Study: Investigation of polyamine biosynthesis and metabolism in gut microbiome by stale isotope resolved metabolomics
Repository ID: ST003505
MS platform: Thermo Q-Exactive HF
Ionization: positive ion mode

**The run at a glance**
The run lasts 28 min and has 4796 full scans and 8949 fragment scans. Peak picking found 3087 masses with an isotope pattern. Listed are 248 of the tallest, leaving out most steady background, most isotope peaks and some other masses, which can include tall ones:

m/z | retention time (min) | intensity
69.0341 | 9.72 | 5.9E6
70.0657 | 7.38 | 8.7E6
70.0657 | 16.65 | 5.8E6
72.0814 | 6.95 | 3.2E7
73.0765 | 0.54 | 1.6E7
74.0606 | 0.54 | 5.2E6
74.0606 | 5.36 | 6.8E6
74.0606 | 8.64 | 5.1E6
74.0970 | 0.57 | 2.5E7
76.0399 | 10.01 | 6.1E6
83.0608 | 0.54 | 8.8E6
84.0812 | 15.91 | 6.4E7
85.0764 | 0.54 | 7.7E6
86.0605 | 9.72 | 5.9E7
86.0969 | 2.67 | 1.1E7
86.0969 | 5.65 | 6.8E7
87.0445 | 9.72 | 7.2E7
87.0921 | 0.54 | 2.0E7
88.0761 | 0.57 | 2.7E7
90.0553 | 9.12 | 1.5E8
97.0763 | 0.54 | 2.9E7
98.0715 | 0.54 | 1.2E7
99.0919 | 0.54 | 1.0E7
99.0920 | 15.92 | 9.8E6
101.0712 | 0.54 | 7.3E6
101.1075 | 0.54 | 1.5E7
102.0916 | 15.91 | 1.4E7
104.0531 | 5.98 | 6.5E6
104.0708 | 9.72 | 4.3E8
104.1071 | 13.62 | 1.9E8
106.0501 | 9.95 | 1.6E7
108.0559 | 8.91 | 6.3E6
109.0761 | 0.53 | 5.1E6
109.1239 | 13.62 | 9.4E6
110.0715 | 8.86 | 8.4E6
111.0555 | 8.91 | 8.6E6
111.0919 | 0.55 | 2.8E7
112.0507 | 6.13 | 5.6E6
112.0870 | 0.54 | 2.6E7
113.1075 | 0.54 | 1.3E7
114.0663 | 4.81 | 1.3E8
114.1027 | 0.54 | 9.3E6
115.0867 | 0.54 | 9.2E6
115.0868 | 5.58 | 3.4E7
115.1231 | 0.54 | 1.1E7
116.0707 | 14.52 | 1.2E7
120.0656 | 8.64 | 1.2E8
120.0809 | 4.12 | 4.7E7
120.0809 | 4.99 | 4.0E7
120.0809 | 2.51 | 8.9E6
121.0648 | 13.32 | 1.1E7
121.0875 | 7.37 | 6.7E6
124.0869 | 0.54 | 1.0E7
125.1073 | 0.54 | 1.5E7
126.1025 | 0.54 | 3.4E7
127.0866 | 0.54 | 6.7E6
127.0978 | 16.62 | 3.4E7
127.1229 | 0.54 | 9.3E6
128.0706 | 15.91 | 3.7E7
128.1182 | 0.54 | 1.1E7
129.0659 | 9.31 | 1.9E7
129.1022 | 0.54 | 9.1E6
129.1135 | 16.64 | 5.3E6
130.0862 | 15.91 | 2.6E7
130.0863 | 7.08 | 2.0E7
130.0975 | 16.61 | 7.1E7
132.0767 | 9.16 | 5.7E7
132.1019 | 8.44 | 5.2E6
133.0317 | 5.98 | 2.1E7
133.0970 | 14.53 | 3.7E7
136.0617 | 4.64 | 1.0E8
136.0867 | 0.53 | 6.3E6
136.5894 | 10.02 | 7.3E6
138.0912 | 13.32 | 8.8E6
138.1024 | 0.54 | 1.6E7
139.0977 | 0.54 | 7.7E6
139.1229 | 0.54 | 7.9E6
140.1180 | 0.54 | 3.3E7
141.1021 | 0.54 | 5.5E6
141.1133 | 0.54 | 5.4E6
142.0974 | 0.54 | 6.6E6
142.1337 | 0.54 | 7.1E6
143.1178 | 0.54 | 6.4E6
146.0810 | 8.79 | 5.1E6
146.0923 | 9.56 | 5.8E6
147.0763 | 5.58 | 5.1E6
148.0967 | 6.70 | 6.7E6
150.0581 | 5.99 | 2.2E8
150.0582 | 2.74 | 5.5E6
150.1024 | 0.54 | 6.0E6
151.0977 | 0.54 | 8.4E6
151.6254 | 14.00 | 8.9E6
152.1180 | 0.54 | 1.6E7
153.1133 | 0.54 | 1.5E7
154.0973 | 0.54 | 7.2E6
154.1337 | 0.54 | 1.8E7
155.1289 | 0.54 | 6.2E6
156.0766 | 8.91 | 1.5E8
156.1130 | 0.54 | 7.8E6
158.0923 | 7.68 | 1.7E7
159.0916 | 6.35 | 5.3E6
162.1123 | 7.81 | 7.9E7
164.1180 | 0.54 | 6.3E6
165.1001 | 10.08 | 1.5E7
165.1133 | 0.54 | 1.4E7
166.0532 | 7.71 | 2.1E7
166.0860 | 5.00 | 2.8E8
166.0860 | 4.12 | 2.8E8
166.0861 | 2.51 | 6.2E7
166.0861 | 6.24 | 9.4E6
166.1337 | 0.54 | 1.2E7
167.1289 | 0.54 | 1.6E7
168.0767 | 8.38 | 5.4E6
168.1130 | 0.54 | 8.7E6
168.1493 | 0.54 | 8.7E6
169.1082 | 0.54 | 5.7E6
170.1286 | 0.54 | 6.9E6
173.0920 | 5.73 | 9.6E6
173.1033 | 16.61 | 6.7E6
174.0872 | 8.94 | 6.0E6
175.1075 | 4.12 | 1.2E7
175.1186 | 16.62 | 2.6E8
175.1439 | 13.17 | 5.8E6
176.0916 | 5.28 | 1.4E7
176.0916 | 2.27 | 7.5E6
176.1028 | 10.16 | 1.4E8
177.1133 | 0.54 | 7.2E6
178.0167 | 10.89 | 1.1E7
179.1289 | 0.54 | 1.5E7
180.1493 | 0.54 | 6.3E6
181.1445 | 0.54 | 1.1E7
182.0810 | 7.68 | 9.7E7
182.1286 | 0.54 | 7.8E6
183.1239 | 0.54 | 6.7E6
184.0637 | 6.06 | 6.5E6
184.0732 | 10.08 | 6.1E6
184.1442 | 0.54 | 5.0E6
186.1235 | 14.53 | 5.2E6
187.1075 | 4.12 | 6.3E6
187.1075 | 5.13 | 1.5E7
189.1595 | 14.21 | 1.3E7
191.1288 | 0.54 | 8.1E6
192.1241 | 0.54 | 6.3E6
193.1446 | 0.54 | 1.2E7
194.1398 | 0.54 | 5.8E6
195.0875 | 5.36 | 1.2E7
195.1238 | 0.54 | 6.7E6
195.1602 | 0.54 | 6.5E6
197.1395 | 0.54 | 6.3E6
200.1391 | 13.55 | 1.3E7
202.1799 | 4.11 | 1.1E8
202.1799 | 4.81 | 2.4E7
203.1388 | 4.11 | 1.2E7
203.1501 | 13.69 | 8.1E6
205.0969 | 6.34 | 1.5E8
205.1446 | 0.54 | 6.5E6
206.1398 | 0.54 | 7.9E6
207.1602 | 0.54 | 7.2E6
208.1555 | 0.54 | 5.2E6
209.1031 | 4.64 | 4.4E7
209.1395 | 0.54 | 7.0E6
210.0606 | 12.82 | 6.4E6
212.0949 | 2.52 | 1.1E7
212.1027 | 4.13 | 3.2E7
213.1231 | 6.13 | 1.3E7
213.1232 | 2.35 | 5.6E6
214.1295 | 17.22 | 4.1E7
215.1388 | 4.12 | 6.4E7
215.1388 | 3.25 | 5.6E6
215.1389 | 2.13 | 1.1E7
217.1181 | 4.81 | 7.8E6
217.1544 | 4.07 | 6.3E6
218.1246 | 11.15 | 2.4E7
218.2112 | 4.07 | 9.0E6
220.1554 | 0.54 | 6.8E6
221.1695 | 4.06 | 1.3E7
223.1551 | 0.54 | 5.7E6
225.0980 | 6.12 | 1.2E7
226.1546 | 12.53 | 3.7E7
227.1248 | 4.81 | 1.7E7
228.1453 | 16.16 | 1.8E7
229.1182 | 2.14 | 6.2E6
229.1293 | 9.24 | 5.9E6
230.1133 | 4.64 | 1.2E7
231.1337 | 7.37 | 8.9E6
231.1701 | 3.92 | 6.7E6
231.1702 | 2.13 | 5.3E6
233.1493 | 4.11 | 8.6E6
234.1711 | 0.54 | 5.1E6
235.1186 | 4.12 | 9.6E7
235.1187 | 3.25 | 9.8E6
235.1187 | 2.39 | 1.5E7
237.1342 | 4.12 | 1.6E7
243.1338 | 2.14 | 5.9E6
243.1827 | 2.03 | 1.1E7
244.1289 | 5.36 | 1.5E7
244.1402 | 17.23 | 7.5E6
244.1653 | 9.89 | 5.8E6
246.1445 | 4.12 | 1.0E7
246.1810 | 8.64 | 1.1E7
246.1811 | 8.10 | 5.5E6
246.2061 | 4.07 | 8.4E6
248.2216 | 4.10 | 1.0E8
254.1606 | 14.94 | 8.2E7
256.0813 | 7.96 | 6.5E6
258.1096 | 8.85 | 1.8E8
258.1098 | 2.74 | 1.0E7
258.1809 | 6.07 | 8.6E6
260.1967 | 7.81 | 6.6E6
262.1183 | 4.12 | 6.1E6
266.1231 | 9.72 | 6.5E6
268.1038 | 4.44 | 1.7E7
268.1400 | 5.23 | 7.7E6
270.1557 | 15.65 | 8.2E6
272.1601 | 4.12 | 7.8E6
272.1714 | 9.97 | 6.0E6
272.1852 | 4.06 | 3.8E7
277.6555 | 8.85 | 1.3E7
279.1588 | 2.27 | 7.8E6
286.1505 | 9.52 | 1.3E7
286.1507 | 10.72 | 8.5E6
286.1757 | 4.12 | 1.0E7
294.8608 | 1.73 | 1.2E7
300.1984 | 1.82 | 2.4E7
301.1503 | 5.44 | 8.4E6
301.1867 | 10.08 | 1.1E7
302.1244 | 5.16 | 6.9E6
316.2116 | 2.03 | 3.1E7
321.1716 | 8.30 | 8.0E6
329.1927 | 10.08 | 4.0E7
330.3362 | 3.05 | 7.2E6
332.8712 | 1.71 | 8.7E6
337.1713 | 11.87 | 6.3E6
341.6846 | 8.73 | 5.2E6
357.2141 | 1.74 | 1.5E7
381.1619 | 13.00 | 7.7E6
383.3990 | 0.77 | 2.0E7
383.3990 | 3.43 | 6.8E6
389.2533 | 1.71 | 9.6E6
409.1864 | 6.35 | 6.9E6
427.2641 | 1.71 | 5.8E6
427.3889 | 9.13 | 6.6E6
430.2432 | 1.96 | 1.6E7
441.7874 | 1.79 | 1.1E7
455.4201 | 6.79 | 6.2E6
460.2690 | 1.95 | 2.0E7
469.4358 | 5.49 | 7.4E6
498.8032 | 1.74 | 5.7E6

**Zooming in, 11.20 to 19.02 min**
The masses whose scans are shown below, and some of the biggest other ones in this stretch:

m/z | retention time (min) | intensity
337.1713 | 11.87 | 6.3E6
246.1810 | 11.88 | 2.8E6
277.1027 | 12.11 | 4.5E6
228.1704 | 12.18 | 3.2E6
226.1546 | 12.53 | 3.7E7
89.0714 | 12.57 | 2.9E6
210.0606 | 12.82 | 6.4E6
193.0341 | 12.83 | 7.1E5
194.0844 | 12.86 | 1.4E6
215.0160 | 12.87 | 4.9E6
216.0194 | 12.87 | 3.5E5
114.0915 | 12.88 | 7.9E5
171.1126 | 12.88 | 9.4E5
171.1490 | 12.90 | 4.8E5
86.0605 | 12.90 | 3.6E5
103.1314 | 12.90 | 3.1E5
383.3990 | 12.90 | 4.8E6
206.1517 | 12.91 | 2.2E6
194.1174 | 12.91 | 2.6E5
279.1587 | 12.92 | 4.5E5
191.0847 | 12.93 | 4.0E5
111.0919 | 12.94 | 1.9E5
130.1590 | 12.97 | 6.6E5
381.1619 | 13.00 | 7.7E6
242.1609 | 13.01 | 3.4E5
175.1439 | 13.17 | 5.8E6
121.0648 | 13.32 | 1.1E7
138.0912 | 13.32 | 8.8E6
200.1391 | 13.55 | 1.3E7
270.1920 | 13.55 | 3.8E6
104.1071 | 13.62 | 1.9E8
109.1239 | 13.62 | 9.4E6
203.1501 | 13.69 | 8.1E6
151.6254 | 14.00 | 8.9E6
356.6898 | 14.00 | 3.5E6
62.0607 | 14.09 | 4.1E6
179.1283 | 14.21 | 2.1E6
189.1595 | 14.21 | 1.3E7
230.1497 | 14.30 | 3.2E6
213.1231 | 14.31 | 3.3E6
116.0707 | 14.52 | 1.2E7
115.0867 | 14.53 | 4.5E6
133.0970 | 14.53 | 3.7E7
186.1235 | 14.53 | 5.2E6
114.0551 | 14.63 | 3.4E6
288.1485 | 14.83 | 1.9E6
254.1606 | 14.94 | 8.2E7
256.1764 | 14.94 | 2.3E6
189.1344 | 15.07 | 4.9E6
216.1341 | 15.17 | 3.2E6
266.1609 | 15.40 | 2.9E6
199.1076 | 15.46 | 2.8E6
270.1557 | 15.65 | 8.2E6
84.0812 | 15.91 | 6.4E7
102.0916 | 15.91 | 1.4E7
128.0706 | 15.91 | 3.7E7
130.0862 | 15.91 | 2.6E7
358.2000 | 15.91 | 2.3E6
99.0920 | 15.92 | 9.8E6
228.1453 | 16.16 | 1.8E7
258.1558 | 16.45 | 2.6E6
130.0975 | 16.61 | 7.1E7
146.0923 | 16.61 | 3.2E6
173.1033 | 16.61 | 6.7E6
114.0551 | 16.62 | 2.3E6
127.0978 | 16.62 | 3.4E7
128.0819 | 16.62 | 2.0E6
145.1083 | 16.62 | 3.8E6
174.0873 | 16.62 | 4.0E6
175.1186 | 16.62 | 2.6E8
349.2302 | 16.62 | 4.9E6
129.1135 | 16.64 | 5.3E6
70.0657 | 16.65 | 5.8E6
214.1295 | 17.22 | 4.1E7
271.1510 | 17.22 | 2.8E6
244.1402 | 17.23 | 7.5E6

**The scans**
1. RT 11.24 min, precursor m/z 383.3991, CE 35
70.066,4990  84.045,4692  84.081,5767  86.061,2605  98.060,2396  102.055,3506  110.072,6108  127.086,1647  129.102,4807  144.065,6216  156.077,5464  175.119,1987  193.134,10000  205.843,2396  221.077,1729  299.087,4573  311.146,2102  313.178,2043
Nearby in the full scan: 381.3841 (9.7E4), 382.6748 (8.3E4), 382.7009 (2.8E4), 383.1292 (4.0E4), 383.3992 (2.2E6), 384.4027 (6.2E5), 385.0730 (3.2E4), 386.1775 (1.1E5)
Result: Best ion formula, uncertain: C24H51N2O+. Another ion of the same compound would help confirm this.

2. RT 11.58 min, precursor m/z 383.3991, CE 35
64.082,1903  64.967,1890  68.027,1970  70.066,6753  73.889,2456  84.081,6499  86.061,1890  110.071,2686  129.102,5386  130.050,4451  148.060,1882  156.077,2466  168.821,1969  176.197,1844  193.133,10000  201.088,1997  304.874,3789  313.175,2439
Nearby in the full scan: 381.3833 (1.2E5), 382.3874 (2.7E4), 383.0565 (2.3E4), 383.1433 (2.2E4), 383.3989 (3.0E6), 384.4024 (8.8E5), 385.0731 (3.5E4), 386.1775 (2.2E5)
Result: Best ion formula, uncertain: C24H51N2O+. Another ion of the same compound would help confirm this. Some main peaks are unassigned, so the spectrum may be mixed.

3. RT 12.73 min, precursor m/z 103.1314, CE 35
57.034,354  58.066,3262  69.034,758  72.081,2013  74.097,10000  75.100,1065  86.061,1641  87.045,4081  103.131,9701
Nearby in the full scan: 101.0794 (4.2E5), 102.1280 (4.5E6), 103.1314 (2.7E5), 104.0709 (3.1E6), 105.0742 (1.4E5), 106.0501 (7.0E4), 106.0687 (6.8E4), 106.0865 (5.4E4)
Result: Best ion formula, uncertain: C6H16N+. What was isolated is the M+1 isotope of that ion. Estimated probability 0.56.

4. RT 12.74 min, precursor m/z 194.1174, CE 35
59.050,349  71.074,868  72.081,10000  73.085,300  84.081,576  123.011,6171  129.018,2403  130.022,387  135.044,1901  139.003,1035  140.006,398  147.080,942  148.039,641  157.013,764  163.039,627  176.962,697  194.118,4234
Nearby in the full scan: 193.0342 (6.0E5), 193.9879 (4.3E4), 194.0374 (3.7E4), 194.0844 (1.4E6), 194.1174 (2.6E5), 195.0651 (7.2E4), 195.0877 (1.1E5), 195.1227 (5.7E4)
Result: Best ion formula, uncertain: C11H16NO2+. The call may need more than this one scan. Estimated probability 0.84. The spectrum may be mixed.
Peaks:
  m/z 194.118 precursor
  m/z 147.080 C10H11O+
  m/z 135.044 C8H7O2+
  m/z 84.081 C5H10N+
  m/z 72.081 C4H10N+

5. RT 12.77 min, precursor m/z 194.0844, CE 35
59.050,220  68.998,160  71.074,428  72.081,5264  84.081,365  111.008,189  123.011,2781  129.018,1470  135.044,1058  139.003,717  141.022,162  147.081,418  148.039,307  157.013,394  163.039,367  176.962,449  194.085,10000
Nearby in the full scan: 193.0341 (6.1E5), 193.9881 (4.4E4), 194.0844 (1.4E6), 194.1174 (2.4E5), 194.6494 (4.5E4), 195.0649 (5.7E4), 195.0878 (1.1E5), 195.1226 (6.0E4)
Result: Best ion formula, uncertain: C7H16NO3S+. Estimated probability 0.77.
Peaks:
  m/z 194.085 precursor
  m/z 123.011 C3H7O3S+
  m/z 84.081 C5H10N+
  m/z 72.081 C4H10N+
  m/z 59.050 C3H7O+

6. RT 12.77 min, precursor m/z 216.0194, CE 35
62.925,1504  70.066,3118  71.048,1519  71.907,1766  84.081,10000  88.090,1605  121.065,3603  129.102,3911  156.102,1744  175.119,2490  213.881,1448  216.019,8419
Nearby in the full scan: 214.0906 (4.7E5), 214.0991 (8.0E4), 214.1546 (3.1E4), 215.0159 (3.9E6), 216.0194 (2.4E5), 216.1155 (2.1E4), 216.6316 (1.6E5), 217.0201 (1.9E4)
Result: Not annotated.

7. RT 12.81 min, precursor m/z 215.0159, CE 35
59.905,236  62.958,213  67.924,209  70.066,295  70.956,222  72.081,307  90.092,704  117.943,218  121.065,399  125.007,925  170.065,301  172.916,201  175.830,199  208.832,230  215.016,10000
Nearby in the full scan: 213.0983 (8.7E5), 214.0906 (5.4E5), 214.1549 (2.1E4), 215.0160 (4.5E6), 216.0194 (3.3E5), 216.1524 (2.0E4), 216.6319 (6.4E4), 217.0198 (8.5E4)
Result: No confident match or formula.

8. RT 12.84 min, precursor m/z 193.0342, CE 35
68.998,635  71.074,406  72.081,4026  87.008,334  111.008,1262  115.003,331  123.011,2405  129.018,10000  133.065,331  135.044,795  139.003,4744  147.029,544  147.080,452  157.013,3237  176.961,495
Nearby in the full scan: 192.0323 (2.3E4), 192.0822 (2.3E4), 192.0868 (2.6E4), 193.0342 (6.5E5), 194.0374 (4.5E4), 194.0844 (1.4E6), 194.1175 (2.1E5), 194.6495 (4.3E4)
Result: [M+H]+ of C6H8O7, probably Citric acid, O=C(O)CC(O)(CC(=O)O)C(=O)O. Estimated probability 0.72. Likely class: Carboxylic acids and derivatives.
Candidates for C6H8O7 [M+H]+, with the chance of each:
  Citric acid, O=C(O)CC(O)(CC(=O)O)C(=O)O 0.72
  2-(dioxiran-3-ylmethyl)-2-hydroxybutanedioic acid, O=C(O)CC(O)(CC1OO1)C(=O)O 0.12
  2-[(3R)-3,5,5-trihydroxy-2-oxooxolan-3-yl]acetic acid, O=C(O)CC1(O)CC(O)(O)OC1=O 0.04
  not listed 0.12
Peaks:
  m/z 157.013 C6H5O5+
  m/z 147.029 C5H7O5+
  m/z 129.018 C5H5O4+
  m/z 111.008 C5H3O3+
  m/z 68.998 C3HO2+

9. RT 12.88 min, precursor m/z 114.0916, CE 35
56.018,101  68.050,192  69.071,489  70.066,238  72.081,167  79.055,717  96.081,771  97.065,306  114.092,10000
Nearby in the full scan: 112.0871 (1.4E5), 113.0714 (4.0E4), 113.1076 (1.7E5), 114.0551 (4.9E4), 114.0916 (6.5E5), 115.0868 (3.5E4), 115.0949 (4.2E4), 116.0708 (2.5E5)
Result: Composition C6H12NO+; not identified further. Estimated probability 1.00.
Peaks:
  m/z 114.092 precursor
  m/z 97.065 C6H9O+
  m/z 96.081 C6H10N+
  m/z 79.055 C6H7+
  m/z 72.081 C4H10N+
  m/z 70.066 C4H8N+
  m/z 69.071 C5H9+
  m/z 68.050 C4H6N+

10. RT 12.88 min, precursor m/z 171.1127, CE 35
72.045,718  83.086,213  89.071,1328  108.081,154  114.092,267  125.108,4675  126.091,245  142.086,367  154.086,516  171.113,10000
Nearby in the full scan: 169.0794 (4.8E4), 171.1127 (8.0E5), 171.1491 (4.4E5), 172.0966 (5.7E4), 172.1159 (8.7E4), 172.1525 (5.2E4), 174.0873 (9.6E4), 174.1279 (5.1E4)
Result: Composition C8H15N2O2+; not identified further. Estimated probability 0.99.
Peaks:
  m/z 171.113 precursor
  m/z 154.086 C8H12NO2+
  m/z 142.086 C7H12NO2+
  m/z 126.091 C7H12NO+
  m/z 125.108 C7H13N2+
  m/z 114.092 C6H12NO+
  m/z 89.071 C3H9N2O+
  m/z 83.086 C6H11+
  m/z 72.045 C3H6NO+

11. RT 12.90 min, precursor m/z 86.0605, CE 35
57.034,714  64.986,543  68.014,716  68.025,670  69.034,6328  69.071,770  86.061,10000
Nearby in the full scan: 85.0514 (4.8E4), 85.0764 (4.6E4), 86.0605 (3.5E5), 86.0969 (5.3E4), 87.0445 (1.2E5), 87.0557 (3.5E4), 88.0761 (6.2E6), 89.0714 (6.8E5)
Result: Composition C4H8NO+; not identified further. Estimated probability 0.90.
Peaks:
  m/z 86.061 precursor
  m/z 69.034 C4H5O+
  m/z 57.034 C3H5O+

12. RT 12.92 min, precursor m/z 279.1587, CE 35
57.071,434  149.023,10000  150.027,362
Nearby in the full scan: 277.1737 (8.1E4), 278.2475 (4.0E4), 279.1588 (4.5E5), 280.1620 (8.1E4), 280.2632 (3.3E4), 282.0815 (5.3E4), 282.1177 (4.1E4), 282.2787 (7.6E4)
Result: Likely formula C16H22O4 ([M+H]+, ion C16H23O4+). Estimated probability 0.99. Likely class: Benzene and substituted derivatives.
Peaks:
  m/z 149.023 C8H5O3+
  m/z 57.071 C4H9+

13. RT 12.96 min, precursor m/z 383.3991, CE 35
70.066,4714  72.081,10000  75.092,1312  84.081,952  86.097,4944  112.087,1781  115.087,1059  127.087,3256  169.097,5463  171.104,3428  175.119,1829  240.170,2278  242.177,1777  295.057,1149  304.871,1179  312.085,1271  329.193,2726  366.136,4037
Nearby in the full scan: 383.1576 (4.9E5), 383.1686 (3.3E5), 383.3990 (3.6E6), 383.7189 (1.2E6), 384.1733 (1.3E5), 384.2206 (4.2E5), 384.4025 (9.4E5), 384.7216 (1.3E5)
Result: Best ion formula, uncertain: C24H51N2O+. Another ion of the same compound would help confirm this.

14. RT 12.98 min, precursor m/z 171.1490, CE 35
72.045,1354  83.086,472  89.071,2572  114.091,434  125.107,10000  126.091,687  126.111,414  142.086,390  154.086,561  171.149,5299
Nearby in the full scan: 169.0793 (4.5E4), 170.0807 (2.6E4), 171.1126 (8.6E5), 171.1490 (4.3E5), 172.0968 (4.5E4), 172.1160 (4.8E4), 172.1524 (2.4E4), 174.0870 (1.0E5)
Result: Likely formula C9H18N2O ([M+H]+, ion C9H19N2O+). Estimated probability 0.80. The spectrum may be mixed.
Peaks:
  m/z 171.149 precursor
  m/z 126.091 C7H12NO+
  m/z 125.107 C7H13N2+
  m/z 114.091 C6H12NO+
  m/z 89.071 C3H9N2O+
  m/z 83.086 C6H11+
  m/z 72.045 C3H6NO+

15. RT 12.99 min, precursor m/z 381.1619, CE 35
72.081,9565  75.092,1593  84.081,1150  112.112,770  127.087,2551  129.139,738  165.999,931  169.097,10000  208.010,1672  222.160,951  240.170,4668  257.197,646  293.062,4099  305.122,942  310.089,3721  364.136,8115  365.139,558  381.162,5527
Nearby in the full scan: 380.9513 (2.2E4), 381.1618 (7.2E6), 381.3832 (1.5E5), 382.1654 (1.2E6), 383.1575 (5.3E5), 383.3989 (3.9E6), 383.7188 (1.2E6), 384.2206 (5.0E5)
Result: Best ion formula, uncertain: C14H29N4O4S2+. Estimated probability 0.59.
Peaks:
  m/z 381.162 precursor
  m/z 364.136 C14H26N3O4S2+
  m/z 310.089 C10H20N3O4S2+
  m/z 293.062 C10H17N2O4S2+
  m/z 257.197 C12H25N4O2+
  m/z 240.170 C12H22N3O2+
  m/z 222.160 C12H20N3O+
  m/z 208.010 C6H10NO3S2+
  m/z 169.097 C8H13N2O2+
  m/z 165.999 C4H8NO2S2+
  m/z 129.139 C7H17N2+
  m/z 127.087 C6H11N2O+
  m/z 112.112 C7H14N+
  m/z 84.081 C5H10N+
  m/z 75.092 C3H11N2+
  m/z 72.081 C4H10N+

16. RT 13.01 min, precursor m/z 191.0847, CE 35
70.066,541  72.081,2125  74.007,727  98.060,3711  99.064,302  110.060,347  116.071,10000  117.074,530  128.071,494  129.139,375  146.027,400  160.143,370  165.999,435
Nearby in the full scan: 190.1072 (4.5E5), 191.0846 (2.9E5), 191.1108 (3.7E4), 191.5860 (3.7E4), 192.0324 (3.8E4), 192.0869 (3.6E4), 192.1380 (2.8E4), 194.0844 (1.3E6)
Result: Tentative formulas, best first: C7H15N2O2S+, score 0.80. If right, neutral C7H14N2O2S, [M+H]+. Under C7H15N2O2S+: fragments: 146.027 C5H8NO2S+, 128.071 C6H10NO2+, 116.071 C5H10NO2+, 98.060 C5H8NO+, 74.007 C2H4NS+, 72.081 C4H10N+, 70.066 C4H8N+.

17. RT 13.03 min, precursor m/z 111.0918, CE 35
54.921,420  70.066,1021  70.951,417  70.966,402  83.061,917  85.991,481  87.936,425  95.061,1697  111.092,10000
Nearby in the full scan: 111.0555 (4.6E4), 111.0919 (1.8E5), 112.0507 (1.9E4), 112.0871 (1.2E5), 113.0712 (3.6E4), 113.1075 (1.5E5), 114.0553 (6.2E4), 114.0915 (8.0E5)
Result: Composition C6H11N2+; not identified further. This scan alone may not settle the call. Estimated probability 0.98.
Peaks:
  m/z 111.092 precursor
  m/z 95.061 C5H7N2+
  m/z 83.061 C4H7N2+
  m/z 70.066 C4H8N+

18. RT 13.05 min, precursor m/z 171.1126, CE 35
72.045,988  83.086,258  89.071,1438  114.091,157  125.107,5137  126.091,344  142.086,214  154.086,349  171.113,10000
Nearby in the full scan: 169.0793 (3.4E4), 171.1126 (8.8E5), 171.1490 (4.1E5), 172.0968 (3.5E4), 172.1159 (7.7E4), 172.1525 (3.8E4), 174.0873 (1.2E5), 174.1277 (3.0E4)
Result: Composition C8H15N2O2+; not identified further. Estimated probability 0.99.
Peaks:
  m/z 171.113 precursor
  m/z 154.086 C8H12NO2+
  m/z 142.086 C7H12NO2+
  m/z 126.091 C7H12NO+
  m/z 125.107 C7H13N2+
  m/z 89.071 C3H9N2O+
  m/z 83.086 C6H11+
  m/z 72.045 C3H6NO+

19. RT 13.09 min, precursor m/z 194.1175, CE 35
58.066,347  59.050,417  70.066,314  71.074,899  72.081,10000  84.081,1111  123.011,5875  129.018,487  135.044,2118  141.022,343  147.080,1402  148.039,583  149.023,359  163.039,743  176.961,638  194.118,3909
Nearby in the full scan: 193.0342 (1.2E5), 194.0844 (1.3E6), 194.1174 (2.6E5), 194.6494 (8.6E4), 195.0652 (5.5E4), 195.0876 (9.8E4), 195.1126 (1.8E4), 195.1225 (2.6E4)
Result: Composition C11H16NO2+; not identified further. Estimated probability 1.00.
Peaks:
  m/z 194.118 precursor
  m/z 147.080 C10H11O+
  m/z 135.044 C8H7O2+
  m/z 84.081 C5H10N+
  m/z 72.081 C4H10N+
  m/z 59.050 C3H7O+

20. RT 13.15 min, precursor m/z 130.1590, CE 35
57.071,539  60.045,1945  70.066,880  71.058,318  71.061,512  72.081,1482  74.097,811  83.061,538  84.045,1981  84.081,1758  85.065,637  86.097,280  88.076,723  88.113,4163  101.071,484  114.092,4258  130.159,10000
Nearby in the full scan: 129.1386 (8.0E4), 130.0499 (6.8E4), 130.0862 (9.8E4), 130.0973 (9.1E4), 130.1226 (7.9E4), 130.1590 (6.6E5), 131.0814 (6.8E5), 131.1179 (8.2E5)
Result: Composition C8H20N+; not identified further.

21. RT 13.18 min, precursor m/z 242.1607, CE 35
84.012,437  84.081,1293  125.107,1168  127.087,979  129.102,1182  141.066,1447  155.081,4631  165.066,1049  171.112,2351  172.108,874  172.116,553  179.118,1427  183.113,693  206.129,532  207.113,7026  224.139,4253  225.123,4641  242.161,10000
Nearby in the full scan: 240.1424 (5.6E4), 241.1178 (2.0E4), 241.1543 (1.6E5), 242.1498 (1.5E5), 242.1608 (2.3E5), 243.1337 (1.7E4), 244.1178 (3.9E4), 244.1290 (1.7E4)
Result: Fragments with one fitting formula: 172.108 C7H14N3O2+, 141.066 C6H9N2O2+, 129.102 C6H13N2O+, 127.087 C6H11N2O+, 125.107 C7H13N2+. Tentative formulas, best first: C10H20N5O2+, score 0.38.

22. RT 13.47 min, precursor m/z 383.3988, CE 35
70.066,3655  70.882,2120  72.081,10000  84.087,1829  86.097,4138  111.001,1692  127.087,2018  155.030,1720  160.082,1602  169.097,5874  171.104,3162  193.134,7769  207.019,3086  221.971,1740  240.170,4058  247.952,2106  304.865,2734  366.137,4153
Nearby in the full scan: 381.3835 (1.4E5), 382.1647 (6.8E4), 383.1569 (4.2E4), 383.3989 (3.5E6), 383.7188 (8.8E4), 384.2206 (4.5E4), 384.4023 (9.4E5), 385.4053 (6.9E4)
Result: Best ion formula, uncertain: C24H51N2O+. This scan alone may not settle the call.

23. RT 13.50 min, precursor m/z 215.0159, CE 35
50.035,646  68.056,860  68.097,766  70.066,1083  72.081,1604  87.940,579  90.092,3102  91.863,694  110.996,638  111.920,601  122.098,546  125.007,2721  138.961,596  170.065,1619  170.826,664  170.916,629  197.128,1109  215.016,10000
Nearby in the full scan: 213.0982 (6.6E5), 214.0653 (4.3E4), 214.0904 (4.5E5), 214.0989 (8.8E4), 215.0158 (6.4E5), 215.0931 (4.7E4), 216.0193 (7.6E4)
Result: This mass peaks at the same time as that of scan 8, and the two masses fit one molecule, C6H8O7, as [M+H]+ there and [M+Na]+ here. From this scan alone: No confident match or formula.

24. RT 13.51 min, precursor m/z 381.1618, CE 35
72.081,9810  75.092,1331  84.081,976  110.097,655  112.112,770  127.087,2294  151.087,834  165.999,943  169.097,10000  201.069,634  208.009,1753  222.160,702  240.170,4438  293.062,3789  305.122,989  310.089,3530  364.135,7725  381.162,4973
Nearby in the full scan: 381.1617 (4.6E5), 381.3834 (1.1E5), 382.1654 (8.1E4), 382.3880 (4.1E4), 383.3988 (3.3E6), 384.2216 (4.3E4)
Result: Best ion formula, uncertain: C14H29N4O4S2+. Estimated probability 0.59.
Peaks:
  m/z 381.162 precursor
  m/z 364.135 C14H26N3O4S2+
  m/z 310.089 C10H20N3O4S2+
  m/z 293.062 C10H17N2O4S2+
  m/z 240.170 C12H22N3O2+
  m/z 201.069 C8H13N2O2S+
  m/z 169.097 C8H13N2O2+
  m/z 165.999 C4H8NO2S2+
  m/z 151.087 C8H11N2O+
  m/z 127.087 C6H11N2O+
  m/z 112.112 C7H14N+
  m/z 110.097 C7H12N+
  m/z 84.081 C5H10N+
  m/z 75.092 C3H11N2+
  m/z 72.081 C4H10N+

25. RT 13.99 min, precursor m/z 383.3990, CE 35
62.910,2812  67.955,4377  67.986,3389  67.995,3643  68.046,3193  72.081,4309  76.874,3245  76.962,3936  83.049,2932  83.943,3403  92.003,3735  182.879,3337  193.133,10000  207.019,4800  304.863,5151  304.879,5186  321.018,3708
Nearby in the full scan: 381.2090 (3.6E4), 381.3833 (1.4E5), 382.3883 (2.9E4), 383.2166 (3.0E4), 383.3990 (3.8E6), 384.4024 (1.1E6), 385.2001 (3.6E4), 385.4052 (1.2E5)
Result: Best ion formula, uncertain: C24H51N2O+. Another ion of the same compound would help confirm this. Some main peaks are unassigned, so the spectrum may be mixed.

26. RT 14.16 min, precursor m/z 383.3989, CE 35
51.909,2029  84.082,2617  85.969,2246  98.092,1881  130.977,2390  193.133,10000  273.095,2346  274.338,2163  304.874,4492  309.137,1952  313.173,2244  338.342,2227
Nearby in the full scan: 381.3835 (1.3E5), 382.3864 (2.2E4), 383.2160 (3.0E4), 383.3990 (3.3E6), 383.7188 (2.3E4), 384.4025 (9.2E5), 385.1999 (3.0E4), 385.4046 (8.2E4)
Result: Best ion formula, uncertain: C24H51N2O+. Another ion of the same compound would help confirm this. Some main peaks are unassigned, so the spectrum may be mixed.

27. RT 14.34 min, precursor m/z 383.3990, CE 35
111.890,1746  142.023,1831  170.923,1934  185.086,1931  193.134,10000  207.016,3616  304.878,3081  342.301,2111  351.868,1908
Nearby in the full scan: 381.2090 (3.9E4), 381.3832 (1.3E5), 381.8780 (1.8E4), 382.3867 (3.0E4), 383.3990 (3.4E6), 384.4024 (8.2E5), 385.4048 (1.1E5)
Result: Best ion formula, uncertain: C24H51N2O+. Another ion of the same compound would help confirm this. Some main peaks are unassigned, so the spectrum may be mixed.

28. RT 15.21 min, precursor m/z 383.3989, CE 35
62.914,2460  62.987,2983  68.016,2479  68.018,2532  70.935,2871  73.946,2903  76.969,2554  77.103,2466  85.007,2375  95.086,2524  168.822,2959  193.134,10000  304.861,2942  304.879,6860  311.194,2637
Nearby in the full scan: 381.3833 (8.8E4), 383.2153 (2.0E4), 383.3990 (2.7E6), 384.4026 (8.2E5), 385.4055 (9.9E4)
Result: Best ion formula, uncertain: C24H51N2O+. Another ion of the same compound would help confirm this. Some main peaks are unassigned, so the spectrum may be mixed.

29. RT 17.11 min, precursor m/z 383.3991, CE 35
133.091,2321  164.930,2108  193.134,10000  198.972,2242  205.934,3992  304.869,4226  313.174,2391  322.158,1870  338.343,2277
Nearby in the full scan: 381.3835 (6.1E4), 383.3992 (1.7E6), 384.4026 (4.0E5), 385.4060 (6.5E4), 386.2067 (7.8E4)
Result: Best ion formula, uncertain: C24H51N2O+. Some main peaks are unassigned, so the spectrum may be mixed.

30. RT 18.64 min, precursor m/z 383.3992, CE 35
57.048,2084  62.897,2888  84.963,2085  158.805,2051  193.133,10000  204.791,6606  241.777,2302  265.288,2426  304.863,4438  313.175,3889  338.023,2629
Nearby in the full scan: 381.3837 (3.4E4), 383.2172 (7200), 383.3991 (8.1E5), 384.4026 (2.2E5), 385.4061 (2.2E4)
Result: Best ion formula, uncertain: C24H51N2O+. Some main peaks are unassigned, so the spectrum may be mixed.

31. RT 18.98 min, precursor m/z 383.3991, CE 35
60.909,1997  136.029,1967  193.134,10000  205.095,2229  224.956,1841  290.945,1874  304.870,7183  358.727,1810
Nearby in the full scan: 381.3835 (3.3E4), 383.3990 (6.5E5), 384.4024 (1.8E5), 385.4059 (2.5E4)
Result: Best ion formula, uncertain: C24H51N2O+. This scan alone may not settle the call. Some main peaks are unassigned, so the spectrum may be mixed.

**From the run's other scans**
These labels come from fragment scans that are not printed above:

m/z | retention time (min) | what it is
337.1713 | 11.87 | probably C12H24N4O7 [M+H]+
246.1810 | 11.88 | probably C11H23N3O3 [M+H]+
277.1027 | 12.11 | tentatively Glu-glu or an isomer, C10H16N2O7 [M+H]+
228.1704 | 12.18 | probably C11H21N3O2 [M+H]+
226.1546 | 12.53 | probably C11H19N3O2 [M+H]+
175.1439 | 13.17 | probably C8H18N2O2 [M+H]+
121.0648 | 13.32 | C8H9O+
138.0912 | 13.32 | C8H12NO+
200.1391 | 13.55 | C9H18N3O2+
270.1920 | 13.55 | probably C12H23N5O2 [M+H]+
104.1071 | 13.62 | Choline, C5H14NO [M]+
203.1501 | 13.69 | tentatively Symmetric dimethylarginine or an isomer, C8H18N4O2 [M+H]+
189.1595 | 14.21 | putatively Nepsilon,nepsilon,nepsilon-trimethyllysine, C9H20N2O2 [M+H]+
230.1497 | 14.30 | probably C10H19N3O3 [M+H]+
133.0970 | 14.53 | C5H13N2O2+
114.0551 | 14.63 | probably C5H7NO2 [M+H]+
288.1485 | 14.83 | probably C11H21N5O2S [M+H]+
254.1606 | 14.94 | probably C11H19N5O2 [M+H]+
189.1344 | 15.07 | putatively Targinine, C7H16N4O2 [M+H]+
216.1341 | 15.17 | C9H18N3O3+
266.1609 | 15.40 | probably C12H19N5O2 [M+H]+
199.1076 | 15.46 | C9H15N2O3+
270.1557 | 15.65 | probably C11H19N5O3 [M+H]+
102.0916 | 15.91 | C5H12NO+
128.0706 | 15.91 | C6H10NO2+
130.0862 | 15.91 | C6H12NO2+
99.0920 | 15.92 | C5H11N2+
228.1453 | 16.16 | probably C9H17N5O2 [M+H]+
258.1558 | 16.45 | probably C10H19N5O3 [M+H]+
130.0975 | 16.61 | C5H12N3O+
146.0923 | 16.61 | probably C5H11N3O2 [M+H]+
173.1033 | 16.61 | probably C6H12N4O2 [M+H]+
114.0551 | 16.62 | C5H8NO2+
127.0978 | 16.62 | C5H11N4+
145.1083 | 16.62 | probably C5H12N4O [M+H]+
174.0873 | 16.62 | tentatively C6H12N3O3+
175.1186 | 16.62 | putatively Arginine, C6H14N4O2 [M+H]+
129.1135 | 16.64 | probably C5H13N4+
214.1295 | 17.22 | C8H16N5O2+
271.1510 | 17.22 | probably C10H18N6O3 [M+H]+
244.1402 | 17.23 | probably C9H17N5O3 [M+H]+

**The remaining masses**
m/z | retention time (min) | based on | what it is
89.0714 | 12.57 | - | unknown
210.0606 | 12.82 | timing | probably [M+NH4]+ of the molecule that gives 193.0341 (likely Citric acid)
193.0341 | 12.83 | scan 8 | likely Citric acid, C6H8O7 [M+H]+
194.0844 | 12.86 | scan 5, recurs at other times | tentatively C7H16NO3S+ (perhaps background, or a peak's tail)
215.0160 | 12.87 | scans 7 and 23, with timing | probably [M+Na]+ of the molecule that gives 193.0341 (likely Citric acid)
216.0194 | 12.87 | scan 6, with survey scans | probably an isotope peak of 215.0160
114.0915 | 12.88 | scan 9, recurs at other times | C6H12NO+ (perhaps background, or a peak's tail)
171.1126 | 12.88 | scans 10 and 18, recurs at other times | C8H15N2O2+ (perhaps background, or a peak's tail)
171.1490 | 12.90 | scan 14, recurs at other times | probably C9H18N2O [M+H]+ (the spectrum may be mixed) (perhaps background, or a peak's tail)
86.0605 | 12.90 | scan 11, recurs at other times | C4H8NO+ (perhaps background, or a peak's tail)
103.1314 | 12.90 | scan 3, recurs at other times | perhaps an isotope peak of C6H16N+ (perhaps background, or a peak's tail)
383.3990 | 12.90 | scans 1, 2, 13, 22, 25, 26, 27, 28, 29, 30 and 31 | tentatively C24H51N2O+
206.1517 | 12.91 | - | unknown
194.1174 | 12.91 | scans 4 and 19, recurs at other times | tentatively C11H16NO2+ (the spectrum may be mixed) (perhaps background, or a peak's tail)
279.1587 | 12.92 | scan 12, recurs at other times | probably C16H22O4 [M+H]+ (perhaps background, or a peak's tail)
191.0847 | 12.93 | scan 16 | unknown
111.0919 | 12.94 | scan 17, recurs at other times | probably C6H11N2+ (perhaps background, or a peak's tail)
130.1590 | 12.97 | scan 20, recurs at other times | probably C8H20N+ (perhaps background, or a peak's tail)
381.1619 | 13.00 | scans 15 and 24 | tentatively C14H29N4O4S2+
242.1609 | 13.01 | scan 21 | unknown
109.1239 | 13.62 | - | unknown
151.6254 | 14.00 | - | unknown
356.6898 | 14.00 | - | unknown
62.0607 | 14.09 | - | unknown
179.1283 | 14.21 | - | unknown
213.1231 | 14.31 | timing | probably [M+H-NH3]+ of the molecule that gives 230.1497 (C10H19N3O3)
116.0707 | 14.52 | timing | probably [M+H-NH3]+ of the molecule that gives 133.0970 (C5H12N2O2)
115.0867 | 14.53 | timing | probably [M+H-H2O]+ of the molecule that gives 133.0970 (C5H12N2O2)
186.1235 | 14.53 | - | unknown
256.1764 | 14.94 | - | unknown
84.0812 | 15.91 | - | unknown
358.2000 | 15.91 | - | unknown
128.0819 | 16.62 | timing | probably [M+H-NH3]+ of the molecule that gives 145.1083 (C5H12N4O)
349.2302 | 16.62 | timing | probably [2M+H]+ of the molecule that gives 175.1186 (putatively Arginine)
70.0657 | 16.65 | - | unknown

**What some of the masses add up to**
- At 12.83 min, 3 masses probably come from one molecule, likely Citric acid (C6H8O7): 193.0341 [M+H]+, 215.0160 [M+Na]+ and 210.0606 [M+NH4]+.
- At 14.30 min, 2 masses probably come from one molecule, C10H19N3O3: 230.1497 [M+H]+ and 213.1231 [M+H-NH3]+.
- At 14.53 min, 3 masses probably come from one molecule, C5H12N2O2: 133.0970 [M+H]+, 115.0867 [M+H-H2O]+ and 116.0707 [M+H-NH3]+.
- At 16.62 min, 2 masses probably come from one molecule, putatively Arginine (C6H14N4O2): 175.1186 [M+H]+ and 349.2302 [2M+H]+.
- At 16.62 min, 2 masses probably come from one molecule, C5H12N4O: 145.1083 [M+H]+ and 128.0819 [M+H-NH3]+.